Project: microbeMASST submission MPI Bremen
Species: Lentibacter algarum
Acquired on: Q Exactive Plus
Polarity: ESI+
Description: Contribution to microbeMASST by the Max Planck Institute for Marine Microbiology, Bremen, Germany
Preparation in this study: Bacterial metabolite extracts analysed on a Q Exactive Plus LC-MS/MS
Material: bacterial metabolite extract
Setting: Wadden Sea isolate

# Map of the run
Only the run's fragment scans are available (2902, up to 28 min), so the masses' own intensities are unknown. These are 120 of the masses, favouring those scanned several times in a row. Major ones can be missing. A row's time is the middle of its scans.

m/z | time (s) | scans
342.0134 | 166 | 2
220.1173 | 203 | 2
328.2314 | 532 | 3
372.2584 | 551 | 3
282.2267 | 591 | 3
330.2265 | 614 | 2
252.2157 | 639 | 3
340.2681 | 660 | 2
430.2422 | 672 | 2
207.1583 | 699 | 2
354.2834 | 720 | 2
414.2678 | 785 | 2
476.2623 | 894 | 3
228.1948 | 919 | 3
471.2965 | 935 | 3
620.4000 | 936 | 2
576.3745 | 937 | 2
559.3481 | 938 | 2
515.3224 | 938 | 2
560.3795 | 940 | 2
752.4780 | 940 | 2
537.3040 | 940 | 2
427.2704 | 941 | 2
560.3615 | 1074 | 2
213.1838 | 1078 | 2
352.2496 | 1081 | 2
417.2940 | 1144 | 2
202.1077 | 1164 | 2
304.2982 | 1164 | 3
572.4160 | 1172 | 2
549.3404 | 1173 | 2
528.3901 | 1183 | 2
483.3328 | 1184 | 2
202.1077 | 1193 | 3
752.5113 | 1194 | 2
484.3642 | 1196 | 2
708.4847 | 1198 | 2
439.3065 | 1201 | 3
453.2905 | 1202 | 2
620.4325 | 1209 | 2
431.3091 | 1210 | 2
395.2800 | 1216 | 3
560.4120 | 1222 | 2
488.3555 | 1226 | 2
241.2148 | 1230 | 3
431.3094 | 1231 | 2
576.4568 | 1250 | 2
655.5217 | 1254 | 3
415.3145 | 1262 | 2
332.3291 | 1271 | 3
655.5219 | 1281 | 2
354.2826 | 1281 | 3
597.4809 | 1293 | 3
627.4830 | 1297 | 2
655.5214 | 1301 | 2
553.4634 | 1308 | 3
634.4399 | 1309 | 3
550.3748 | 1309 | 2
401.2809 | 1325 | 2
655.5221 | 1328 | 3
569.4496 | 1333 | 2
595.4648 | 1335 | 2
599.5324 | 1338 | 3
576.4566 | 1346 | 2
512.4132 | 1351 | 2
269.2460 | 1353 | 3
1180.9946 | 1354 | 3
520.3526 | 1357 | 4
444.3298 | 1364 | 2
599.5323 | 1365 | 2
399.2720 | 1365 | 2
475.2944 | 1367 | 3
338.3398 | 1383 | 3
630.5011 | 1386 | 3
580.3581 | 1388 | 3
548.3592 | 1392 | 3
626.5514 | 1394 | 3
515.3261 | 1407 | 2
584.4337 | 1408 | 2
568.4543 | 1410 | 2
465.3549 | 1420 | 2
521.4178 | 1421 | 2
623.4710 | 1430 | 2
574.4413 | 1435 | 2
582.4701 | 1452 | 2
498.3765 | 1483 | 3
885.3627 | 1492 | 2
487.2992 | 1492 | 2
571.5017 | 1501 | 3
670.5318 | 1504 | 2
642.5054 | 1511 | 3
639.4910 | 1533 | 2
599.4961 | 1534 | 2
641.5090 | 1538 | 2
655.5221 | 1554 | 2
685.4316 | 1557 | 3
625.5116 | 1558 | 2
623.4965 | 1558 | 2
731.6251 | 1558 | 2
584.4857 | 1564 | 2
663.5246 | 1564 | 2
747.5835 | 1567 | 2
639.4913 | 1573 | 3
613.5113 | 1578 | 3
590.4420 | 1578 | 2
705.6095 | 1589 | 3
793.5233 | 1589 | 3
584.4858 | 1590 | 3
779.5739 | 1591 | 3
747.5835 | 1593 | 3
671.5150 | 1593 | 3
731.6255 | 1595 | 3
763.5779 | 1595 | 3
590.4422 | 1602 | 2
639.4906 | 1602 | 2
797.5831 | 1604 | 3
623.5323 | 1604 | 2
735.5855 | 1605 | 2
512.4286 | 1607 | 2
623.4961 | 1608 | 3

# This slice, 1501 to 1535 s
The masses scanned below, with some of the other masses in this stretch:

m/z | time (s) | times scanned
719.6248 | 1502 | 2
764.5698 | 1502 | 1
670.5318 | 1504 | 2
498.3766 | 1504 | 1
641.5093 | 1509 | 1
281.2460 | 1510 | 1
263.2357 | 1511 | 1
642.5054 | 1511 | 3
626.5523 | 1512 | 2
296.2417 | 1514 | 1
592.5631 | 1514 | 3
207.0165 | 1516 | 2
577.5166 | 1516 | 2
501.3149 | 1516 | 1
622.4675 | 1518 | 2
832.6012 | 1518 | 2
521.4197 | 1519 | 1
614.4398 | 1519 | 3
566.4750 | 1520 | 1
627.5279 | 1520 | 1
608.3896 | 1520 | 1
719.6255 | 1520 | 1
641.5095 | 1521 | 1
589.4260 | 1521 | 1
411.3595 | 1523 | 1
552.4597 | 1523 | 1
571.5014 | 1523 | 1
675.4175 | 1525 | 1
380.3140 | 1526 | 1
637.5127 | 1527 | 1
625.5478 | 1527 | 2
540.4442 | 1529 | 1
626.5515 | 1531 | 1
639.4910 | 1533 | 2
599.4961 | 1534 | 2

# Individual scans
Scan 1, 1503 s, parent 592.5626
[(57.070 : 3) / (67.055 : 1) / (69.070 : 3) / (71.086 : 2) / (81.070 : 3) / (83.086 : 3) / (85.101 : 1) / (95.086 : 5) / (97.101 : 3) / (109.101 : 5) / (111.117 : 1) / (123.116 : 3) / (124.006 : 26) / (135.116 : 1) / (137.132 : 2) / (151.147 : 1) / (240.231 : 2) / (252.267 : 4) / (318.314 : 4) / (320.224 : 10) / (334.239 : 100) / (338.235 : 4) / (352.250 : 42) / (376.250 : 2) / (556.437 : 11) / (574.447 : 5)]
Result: Best ion formula, uncertain: C38H74NO3+. Some main peaks are unassigned, so the spectrum may be mixed.

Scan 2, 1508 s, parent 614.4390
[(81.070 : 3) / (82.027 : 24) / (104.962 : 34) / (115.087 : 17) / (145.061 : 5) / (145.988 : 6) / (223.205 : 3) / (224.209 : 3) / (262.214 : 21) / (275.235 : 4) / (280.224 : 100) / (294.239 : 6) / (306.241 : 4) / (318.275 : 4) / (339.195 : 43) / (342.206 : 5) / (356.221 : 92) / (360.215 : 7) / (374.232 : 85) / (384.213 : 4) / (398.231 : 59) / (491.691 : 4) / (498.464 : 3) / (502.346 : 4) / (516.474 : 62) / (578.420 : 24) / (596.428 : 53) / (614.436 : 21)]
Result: Best ion formula, uncertain: C32H65NNaO6S+. Estimated probability 0.54.
Structure candidates for C32H65NO6S [M+Na]+, most likely first: CC(C)CCCCCCCCCCCC(O)C(CS(=O)(=O)O)NC(=O)C(O)CCCCCCCCCCC(C)C 0.19; something else 0.81
Peak assignments: 82.027 C2H5NNaO+; 104.962 H2NaO3S+; 145.988 C2H5NNaO3S+; 262.214 C15H29NNaO+; 280.224 C15H31NNaO2+; 294.239 C16H33NNaO2+; 318.275 C19H37NNaO+; 339.195 C17H32NaO3S+; 342.206 C16H33NNaO3S+; 356.221 C17H35NNaO3S+; 374.232 C17H37NNaO4S+; 516.474 C32H63NNaO2+; 614.436 precursor

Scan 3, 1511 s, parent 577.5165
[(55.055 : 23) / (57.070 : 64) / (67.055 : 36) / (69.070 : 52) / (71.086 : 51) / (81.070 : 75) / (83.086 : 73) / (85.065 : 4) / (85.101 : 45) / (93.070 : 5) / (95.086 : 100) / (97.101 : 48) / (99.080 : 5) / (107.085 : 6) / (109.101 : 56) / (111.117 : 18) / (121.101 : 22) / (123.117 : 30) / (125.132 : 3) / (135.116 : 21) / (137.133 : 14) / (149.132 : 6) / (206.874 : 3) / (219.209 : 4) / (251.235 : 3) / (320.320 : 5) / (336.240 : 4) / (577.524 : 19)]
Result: Best ion formula, uncertain: C37H69O4+.
Peak assignments: 55.055 C4H7+; 57.070 C4H9+; 67.055 C5H7+; 69.070 C5H9+; 71.086 C5H11+; 81.070 C6H9+; 83.086 C6H11+; 85.101 C6H13+; 93.070 C7H9+; 95.086 C7H11+; 97.101 C7H13+; 99.080 C6H11O+; 107.085 C8H11+; 109.101 C8H13+; 111.117 C8H15+; 121.101 C9H13+; 123.117 C9H15+; 135.116 C10H15+; 137.133 C10H17+; 149.132 C11H17+; 577.524 precursor

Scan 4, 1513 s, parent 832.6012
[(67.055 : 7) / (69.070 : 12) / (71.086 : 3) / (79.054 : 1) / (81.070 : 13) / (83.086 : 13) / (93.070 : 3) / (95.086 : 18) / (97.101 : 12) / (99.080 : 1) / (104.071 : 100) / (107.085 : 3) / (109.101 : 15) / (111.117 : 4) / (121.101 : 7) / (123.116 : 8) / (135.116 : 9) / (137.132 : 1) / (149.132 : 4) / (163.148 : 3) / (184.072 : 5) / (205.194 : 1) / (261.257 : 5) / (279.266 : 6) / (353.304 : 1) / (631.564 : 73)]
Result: Low-mass fragments fit 135.116 C10H15+, 123.116 C9H15+, 121.101 C9H13+, 109.101 C8H13+, 104.071 C4H10NO2+, 97.101 C7H13+, 95.086 C7H11+, 83.086 C6H11+, 81.070 C6H9+, 69.070 C5H9+, 67.055 C5H7+.

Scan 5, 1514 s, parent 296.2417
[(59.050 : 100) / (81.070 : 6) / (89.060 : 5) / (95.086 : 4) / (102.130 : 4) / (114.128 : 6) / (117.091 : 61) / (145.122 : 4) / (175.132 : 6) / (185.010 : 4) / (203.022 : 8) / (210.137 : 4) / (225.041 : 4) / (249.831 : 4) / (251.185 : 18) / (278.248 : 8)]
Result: Best ion formula, uncertain: C14H34NO5+. Estimated probability 0.71.
Structure candidates for C14H30O5 [M+NH4]+, most likely first: CCOCC(C)OCC(C)OCC(C)OCC(C)O 0.27; 2-[2-[2-(2-ethoxypropoxy)propoxy]propoxy]propan-1-ol, CCOC(C)COC(C)COC(C)COC(C)CO 0.08; CCOCCCOCCCOCCCOCCCO (in silico) 0.03; something else 0.62
Peak assignments: 59.050 C3H7O+; 81.070 C6H9+; 89.060 C4H9O2+; 95.086 C7H11+; 117.091 C6H13O2+; 251.185 C12H27O5+

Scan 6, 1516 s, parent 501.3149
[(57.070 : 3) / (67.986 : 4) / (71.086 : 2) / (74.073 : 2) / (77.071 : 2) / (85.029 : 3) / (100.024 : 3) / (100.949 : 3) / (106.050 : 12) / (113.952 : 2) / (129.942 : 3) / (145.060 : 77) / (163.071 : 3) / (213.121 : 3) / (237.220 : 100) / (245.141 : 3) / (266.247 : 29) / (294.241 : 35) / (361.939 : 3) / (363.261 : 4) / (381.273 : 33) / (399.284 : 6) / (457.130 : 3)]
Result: Ion C25H45N2O8+, likely [M+H]+ of C25H44N2O8; structure open. Estimated probability 0.75.
Peak assignments: 106.050 C3H8NO3+; 145.060 C5H9N2O3+; 237.220 C16H29O+; 266.247 C17H32NO+; 399.284 C21H39N2O5+

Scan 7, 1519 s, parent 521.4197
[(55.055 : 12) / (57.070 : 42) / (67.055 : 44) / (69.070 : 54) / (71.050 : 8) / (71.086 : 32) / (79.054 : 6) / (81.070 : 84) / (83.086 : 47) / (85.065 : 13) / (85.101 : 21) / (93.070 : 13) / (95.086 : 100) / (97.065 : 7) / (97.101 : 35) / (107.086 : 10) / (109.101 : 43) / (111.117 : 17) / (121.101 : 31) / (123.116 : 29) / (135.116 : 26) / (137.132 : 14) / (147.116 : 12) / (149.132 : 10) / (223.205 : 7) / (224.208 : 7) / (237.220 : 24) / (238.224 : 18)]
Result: Best ion formula, uncertain: C32H57O5+.
Peak assignments: 55.055 C4H7+; 57.070 C4H9+; 67.055 C5H7+; 69.070 C5H9+; 71.050 C4H7O+; 71.086 C5H11+; 79.054 C6H7+; 81.070 C6H9+; 83.086 C6H11+; 85.065 C5H9O+; 85.101 C6H13+; 93.070 C7H9+; 95.086 C7H11+; 97.065 C6H9O+; 97.101 C7H13+; 107.086 C8H11+; 109.101 C8H13+; 111.117 C8H15+; 121.101 C9H13+; 123.116 C9H15+; 135.116 C10H15+; 137.132 C10H17+; 147.116 C11H15+; 149.132 C11H17+; 223.205 C15H27O+; 237.220 C16H29O+

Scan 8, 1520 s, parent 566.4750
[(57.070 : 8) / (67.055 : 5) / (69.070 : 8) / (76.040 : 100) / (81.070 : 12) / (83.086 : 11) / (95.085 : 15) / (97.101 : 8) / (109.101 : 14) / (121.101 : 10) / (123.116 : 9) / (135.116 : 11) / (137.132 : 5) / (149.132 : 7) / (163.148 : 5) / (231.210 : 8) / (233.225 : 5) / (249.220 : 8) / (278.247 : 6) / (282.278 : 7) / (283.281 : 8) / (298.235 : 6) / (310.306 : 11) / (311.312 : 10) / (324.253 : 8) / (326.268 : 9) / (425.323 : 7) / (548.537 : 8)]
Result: Ion C34H64NO5+, likely [M+H]+ of C34H63NO5; structure open. Estimated probability 0.97. Class: Carboxylic acids and derivatives.
Structure candidates for C34H63NO5 [M+H]+, most likely first: CC(C)CCCCCCCC=CCCC(=O)OC(CCCCCCCCCCCC(C)C)CC(=O)NCC(=O)O 0.21; CCCCCC=CCCCCCCCC(=O)OC(CCCCCCCC)CCCCCCCC(=O)NCC(=O)O 0.07; 2-[8-[(Z)-hexadec-9-enoyl]oxyhexadecanoylamino]acetic acid, CCCCCCC=CCCCCCCCC(=O)OC(CCCCCCCC)CCCCCCC(=O)NCC(=O)O 0.03; something else 0.69
Peak assignments: 57.070 C4H9+; 67.055 C5H7+; 69.070 C5H9+; 76.040 C2H6NO2+; 81.070 C6H9+; 83.086 C6H11+; 95.085 C7H11+; 97.101 C7H13+; 109.101 C8H13+; 121.101 C9H13+; 123.116 C9H15+; 135.116 C10H15+; 137.132 C10H17+; 149.132 C11H17+; 163.148 C12H19+; 231.210 C17H27+; 233.225 C17H29+; 249.220 C17H29O+; 278.247 C18H32NO+; 282.278 C18H36NO+; 324.253 C19H34NO3+; 326.268 C19H36NO3+

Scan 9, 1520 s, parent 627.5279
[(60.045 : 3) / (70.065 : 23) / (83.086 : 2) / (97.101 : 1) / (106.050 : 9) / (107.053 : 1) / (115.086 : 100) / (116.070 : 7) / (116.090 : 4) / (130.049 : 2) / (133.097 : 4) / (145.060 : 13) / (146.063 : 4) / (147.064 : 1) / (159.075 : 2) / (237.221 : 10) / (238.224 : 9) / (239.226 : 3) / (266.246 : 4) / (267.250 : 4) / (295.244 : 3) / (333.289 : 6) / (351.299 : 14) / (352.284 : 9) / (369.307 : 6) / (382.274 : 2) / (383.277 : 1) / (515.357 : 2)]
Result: Ion C36H71N2O6+, likely [M+H]+ of C36H70N2O6; structure open. Estimated probability 0.88. Class: Carboxylic acids and derivatives.
Peak assignments: 70.065 C4H8N+; 106.050 C3H8NO3+; 115.086 C5H11N2O+; 116.070 C5H10NO2+; 145.060 C5H9N2O3+; 237.221 C16H29O+; 333.289 C21H37N2O+; 351.299 C21H39N2O2+; 352.284 C21H38NO3+

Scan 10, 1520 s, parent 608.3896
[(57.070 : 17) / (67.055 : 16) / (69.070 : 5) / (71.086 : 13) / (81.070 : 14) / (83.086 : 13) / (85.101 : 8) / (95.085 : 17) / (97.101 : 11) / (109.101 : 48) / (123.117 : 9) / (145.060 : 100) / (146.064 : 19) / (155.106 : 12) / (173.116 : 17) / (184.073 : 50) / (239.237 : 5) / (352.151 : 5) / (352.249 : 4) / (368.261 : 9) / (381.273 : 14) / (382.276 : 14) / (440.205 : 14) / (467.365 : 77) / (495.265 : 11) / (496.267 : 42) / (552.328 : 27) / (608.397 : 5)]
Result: Composition C30H59NO9P+; not identified further. Estimated probability 0.99. Class: Glycerophospholipids.
Peak assignments: 57.070 C4H9+; 67.055 C5H7+; 69.070 C5H9+; 71.086 C5H11+; 81.070 C6H9+; 83.086 C6H11+; 85.101 C6H13+; 95.085 C7H11+; 97.101 C7H13+; 109.101 C8H13+; 123.117 C9H15+; 155.106 C9H15O2+; 173.116 C9H17O3+; 184.073 C5H15NO4P+; 239.237 C16H31O+; 352.151 C14H27NO7P+; 352.249 C20H34NO4+; 440.205 C18H35NO9P+; 467.365 C28H52O3P+; 496.267 C22H43NO9P+; 552.328 C26H51NO9P+; 608.397 precursor

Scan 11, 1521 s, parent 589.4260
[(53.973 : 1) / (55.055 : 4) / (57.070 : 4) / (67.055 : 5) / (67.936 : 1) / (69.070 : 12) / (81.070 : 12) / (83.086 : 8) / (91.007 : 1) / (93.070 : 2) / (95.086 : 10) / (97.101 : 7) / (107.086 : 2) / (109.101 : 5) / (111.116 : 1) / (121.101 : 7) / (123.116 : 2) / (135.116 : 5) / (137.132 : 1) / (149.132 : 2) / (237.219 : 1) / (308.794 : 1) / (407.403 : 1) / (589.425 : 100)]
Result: Best ion formula, uncertain: C30H62NaO9+. Another ion of the same compound would help confirm this. Estimated probability 0.78.
Peak assignments: 55.055 C4H7+; 57.070 C4H9+; 67.055 C5H7+; 69.070 C5H9+; 81.070 C6H9+; 83.086 C6H11+; 93.070 C7H9+; 95.086 C7H11+; 97.101 C7H13+; 107.086 C8H11+; 109.101 C8H13+; 111.116 C8H15+; 121.101 C9H13+; 123.116 C9H15+; 135.116 C10H15+; 137.132 C10H17+; 149.132 C11H17+; 237.219 C14H30NaO+; 589.425 precursor

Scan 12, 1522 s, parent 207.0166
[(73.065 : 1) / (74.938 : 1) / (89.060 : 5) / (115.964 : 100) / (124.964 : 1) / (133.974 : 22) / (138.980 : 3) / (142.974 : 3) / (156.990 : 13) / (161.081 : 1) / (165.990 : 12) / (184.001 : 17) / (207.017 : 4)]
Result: Reads as inorganic or metal-containing ion. Estimated probability 0.80.

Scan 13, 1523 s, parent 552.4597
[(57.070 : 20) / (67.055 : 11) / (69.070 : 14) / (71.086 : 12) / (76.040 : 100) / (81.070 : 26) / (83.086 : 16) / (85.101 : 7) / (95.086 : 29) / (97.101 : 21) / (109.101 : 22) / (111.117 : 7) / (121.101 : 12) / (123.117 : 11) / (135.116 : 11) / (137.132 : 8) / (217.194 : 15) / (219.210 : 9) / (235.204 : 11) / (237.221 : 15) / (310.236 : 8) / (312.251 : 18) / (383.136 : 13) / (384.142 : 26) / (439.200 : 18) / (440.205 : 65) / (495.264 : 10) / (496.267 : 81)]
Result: Ion C33H62NO5+, likely [M+H]+ of C33H61NO5; structure open. Estimated probability 0.95. Class: Carboxylic acids and derivatives.
Structure candidates for C33H61NO5 [M+H]+, most likely first: CC(C)CCCCCCCC=CCCC(=O)OC(CCCCCCCCCCC(C)C)CC(=O)NCC(=O)O 0.18; 2-[8-[(Z)-pentadec-9-enoyl]oxyhexadecanoylamino]acetic acid, CCCCCC=CCCCCCCCC(=O)OC(CCCCCCCC)CCCCCCC(=O)NCC(=O)O 0.06; 2-[8-[(Z)-hexadec-9-enoyl]oxypentadecanoylamino]acetic acid, CCCCCCC=CCCCCCCCC(=O)OC(CCCCCCC)CCCCCCC(=O)NCC(=O)O 0.03; something else 0.73
Peak assignments: 57.070 C4H9+; 67.055 C5H7+; 69.070 C5H9+; 71.086 C5H11+; 76.040 C2H6NO2+; 81.070 C6H9+; 83.086 C6H11+; 85.101 C6H13+; 95.086 C7H11+; 97.101 C7H13+; 109.101 C8H13+; 111.117 C8H15+; 121.101 C9H13+; 123.117 C9H15+; 135.116 C10H15+; 137.132 C10H17+; 217.194 C16H25+; 219.210 C16H27+; 237.221 C16H29O+

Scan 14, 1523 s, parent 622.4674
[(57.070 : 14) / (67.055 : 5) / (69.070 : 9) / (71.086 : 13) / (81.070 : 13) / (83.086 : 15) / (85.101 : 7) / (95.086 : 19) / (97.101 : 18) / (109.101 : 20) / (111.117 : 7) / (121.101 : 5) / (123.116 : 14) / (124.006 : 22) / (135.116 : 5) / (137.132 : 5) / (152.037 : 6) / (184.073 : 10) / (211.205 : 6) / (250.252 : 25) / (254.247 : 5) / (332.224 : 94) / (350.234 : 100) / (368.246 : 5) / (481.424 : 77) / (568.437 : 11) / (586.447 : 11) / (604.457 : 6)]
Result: Precursor loses 3 H2O to 568.437. Low-mass fragments fit 123.116 C9H15+, 111.117 C8H15+, 109.101 C8H13+, 97.101 C7H13+, 95.086 C7H11+, 85.101 C6H13+, 83.086 C6H11+, 81.070 C6H9+, 71.086 C5H11+, 69.070 C5H9+, 67.055 C5H7+, 57.070 C4H9+. Formula candidates: C33H68NO7S+, score 0.15.

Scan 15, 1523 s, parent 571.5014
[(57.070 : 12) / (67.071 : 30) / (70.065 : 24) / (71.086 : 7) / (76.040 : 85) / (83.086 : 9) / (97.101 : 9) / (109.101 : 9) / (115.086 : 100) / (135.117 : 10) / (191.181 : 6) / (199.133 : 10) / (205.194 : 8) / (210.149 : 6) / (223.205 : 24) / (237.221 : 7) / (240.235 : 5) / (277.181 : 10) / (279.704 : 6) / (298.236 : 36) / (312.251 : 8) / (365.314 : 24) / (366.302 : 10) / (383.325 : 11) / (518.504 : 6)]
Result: Tentatively CCCCCCCCCCCCCC(=O)OC(CCCCCCCCCCCC(C)C)CC(=O)NCC(=O)O or a related isomer (C33H63NO5, [M+NH4]+). Estimated probability 0.51. Class: Carboxylic acids and derivatives. A better scan would help confirm this.
Peak assignments: 57.070 C4H9+; 70.065 C4H8N+; 71.086 C5H11+; 76.040 C2H6NO2+; 83.086 C6H11+; 97.101 C7H13+; 109.101 C8H13+; 115.086 C5H11N2O+; 135.117 C10H15+; 199.133 C11H19O3+; 205.194 C15H25+; 210.149 C12H20NO2+; 223.205 C15H27O+; 237.221 C16H29O+; 298.236 C17H32NO3+; 383.325 C22H43N2O3+

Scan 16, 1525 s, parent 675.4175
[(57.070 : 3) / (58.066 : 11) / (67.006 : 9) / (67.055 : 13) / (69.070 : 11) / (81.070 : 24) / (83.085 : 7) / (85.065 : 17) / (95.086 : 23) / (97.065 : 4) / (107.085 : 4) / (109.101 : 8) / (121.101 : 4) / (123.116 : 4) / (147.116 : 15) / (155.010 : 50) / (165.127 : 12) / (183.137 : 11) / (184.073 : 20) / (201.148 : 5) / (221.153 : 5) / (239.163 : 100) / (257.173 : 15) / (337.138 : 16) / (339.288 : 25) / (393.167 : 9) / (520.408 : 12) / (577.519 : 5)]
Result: Low-mass fragments fit 109.101 C8H13+, 95.086 C7H11+, 85.065 C5H9O+, 83.085 C6H11+, 81.070 C6H9+, 69.070 C5H9+, 67.055 C5H7+, 58.066 C3H8N+.

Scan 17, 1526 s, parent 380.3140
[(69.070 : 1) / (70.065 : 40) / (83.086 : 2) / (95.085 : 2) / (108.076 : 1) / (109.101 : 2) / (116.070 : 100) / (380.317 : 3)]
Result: Tentatively the lipid FA 18:2 amide of valine (C23H41NO3, [M+H]+). Estimated probability 0.59.
Peak assignments: 70.065 C4H8N+; 116.070 C5H10NO2+; 380.317 precursor

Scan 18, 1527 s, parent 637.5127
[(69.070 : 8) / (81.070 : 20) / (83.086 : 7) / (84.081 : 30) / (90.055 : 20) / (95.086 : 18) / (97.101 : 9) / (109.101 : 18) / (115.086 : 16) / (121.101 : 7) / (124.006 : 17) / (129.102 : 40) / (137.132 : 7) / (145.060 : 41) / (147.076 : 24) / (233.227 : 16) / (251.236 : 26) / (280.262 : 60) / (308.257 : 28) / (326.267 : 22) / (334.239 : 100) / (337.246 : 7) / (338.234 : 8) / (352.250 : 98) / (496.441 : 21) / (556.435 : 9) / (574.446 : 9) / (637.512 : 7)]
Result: Ion C37H69N2O6+, likely [M+H]+ of C37H68N2O6; structure open. A better scan would help confirm this. Estimated probability 0.71.
Peak assignments: 69.070 C5H9+; 81.070 C6H9+; 83.086 C6H11+; 84.081 C5H10N+; 90.055 C3H8NO2+; 95.086 C7H11+; 97.101 C7H13+; 109.101 C8H13+; 115.086 C5H11N2O+; 121.101 C9H13+; 129.102 C6H13N2O+; 137.132 C10H17+; 145.060 C5H9N2O3+; 147.076 C5H11N2O3+; 233.227 C17H29+; 251.236 C17H31O+; 280.262 C18H34NO+; 308.257 C19H34NO2+; 334.239 C23H30N2+•; 556.435 C35H58NO4+; 574.446 C35H60NO5+; 637.512 precursor

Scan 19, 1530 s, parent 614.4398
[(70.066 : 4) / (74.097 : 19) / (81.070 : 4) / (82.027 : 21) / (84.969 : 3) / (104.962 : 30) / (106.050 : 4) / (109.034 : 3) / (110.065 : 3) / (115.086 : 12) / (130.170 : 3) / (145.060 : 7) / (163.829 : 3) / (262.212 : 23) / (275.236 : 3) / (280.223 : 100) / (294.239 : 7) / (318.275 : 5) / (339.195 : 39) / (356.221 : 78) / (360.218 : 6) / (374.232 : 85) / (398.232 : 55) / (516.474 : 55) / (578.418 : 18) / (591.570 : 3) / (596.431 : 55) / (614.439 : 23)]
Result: Best ion formula, uncertain: C32H65NNaO6S+. Estimated probability 0.54.
Structure candidates for C32H65NO6S [M+Na]+, most likely first: CC(C)CCCCCCCCCCCC(O)C(CS(=O)(=O)O)NC(=O)C(O)CCCCCCCCCCC(C)C 0.19; something else 0.81
Peak assignments: 74.097 C4H12N+; 81.070 C6H9+; 82.027 C2H5NNaO+; 104.962 H2NaO3S+; 106.050 C3H8NO3+; 280.223 C15H31NNaO2+; 294.239 C16H33NNaO2+; 339.195 C17H32NaO3S+; 356.221 C17H35NNaO3S+; 360.218 C16H35NNaO4S+; 374.232 C17H37NNaO4S+; 398.232 C19H37NNaO4S+; 516.474 C32H63NNaO2+; 596.431 C32H63NNaO5S+; 614.439 precursor

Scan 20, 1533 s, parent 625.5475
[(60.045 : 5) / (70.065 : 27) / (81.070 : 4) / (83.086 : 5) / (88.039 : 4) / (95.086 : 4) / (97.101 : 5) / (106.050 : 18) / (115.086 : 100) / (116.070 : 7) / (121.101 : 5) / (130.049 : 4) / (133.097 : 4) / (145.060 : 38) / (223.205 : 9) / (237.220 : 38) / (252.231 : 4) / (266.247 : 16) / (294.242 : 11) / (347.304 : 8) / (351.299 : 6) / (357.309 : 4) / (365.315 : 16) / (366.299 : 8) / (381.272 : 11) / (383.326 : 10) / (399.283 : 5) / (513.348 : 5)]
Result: Ion C37H73N2O5+, likely [M+H]+ of C37H72N2O5; structure open. Estimated probability 0.94. Class: Carboxylic acids and derivatives.
Structure candidates for C37H72N2O5 [M+H]+, most likely first: Ornithine-containing lipid, CC(C)CCCCCCCCCCCC(=O)OC(CCCCCCCCCCCC(C)C)CC(=O)NC(CCCN)C(=O)O 0.15; CCCCCCCCCCCCCCC(CC(=O)NC(CCCN)C(=O)O)OC(=O)CCCCCCCCCCCC(C)C (in silico) 0.06; CCCCCCCCCCCCCCC(=O)OC(CCCCCCCCCCCCCC)CC(=O)NC(CCCN)C(=O)O (in silico) 0.03; something else 0.76
Peak assignments: 60.045 C2H6NO+; 70.065 C4H8N+; 83.086 C6H11+; 97.101 C7H13+; 106.050 C3H8NO3+; 115.086 C5H11N2O+; 116.070 C5H10NO2+; 121.101 C9H13+; 133.097 C5H13N2O2+; 145.060 C5H9N2O3+; 223.205 C15H27O+; 237.220 C16H29O+; 252.231 C16H30NO+; 266.247 C17H32NO+; 294.242 C18H32NO2+; 351.299 C21H39N2O2+; 365.315 C22H41N2O2+; 366.299 C22H40NO3+; 383.326 C22H43N2O3+

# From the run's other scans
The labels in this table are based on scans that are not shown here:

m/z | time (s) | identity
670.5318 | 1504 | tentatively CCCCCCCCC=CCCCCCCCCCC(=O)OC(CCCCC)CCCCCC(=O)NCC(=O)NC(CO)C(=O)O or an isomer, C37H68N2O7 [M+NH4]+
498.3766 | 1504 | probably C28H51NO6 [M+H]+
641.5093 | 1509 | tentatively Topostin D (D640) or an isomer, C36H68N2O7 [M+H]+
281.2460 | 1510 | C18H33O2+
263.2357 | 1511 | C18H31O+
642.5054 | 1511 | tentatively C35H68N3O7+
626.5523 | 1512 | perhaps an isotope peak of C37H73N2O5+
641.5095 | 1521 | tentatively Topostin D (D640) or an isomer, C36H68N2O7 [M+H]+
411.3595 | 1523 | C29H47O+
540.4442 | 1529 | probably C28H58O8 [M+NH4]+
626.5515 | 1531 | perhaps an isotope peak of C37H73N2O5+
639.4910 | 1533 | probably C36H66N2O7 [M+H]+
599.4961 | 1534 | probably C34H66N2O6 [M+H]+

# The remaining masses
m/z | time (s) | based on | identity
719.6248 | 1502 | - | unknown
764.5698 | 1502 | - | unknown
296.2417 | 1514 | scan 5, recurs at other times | tentatively C14H34NO5+ (perhaps background, or a peak's tail)
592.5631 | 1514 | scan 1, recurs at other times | tentatively C38H74NO3+ (the spectrum may be mixed) (perhaps background, or a peak's tail)
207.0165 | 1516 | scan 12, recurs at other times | probably an inorganic or metal-containing ion (perhaps background, or a peak's tail)
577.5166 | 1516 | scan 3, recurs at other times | tentatively C37H69O4+ (perhaps background, or a peak's tail)
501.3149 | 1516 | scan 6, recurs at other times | probably C25H44N2O8 [M+H]+ (perhaps background, or a peak's tail)
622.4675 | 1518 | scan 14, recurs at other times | unknown (perhaps background, or a peak's tail)
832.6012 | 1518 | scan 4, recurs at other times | unknown (perhaps background, or a peak's tail)
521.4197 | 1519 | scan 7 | tentatively C32H57O5+
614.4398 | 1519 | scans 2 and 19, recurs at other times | tentatively C32H65NNaO6S+ (perhaps background, or a peak's tail)
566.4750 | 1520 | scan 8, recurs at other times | probably C34H63NO5 [M+H]+ (perhaps background, or a peak's tail)
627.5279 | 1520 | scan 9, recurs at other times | probably C36H70N2O6 [M+H]+ (perhaps background, or a peak's tail)
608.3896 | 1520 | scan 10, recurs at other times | C30H59NO9P+ (perhaps background, or a peak's tail)
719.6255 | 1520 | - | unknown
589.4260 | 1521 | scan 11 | tentatively C30H62NaO9+
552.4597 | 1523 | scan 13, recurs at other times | probably C33H61NO5 [M+H]+ (perhaps background, or a peak's tail)
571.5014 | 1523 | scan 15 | tentatively CCCCCCCCCCCCCC(=O)OC(CCCCCCCCCCCC(C)C)CC(=O)NCC(=O)O or an isomer, C33H63NO5 [M+NH4]+
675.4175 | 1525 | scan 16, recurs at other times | unknown (perhaps background, or a peak's tail)
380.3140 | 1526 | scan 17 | tentatively FA 18:2 amide of valine, C23H41NO3 [M+H]+
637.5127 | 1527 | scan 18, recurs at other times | probably C37H68N2O6 [M+H]+ (perhaps background, or a peak's tail)
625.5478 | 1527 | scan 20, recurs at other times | probably C37H72N2O5 [M+H]+ (perhaps background, or a peak's tail)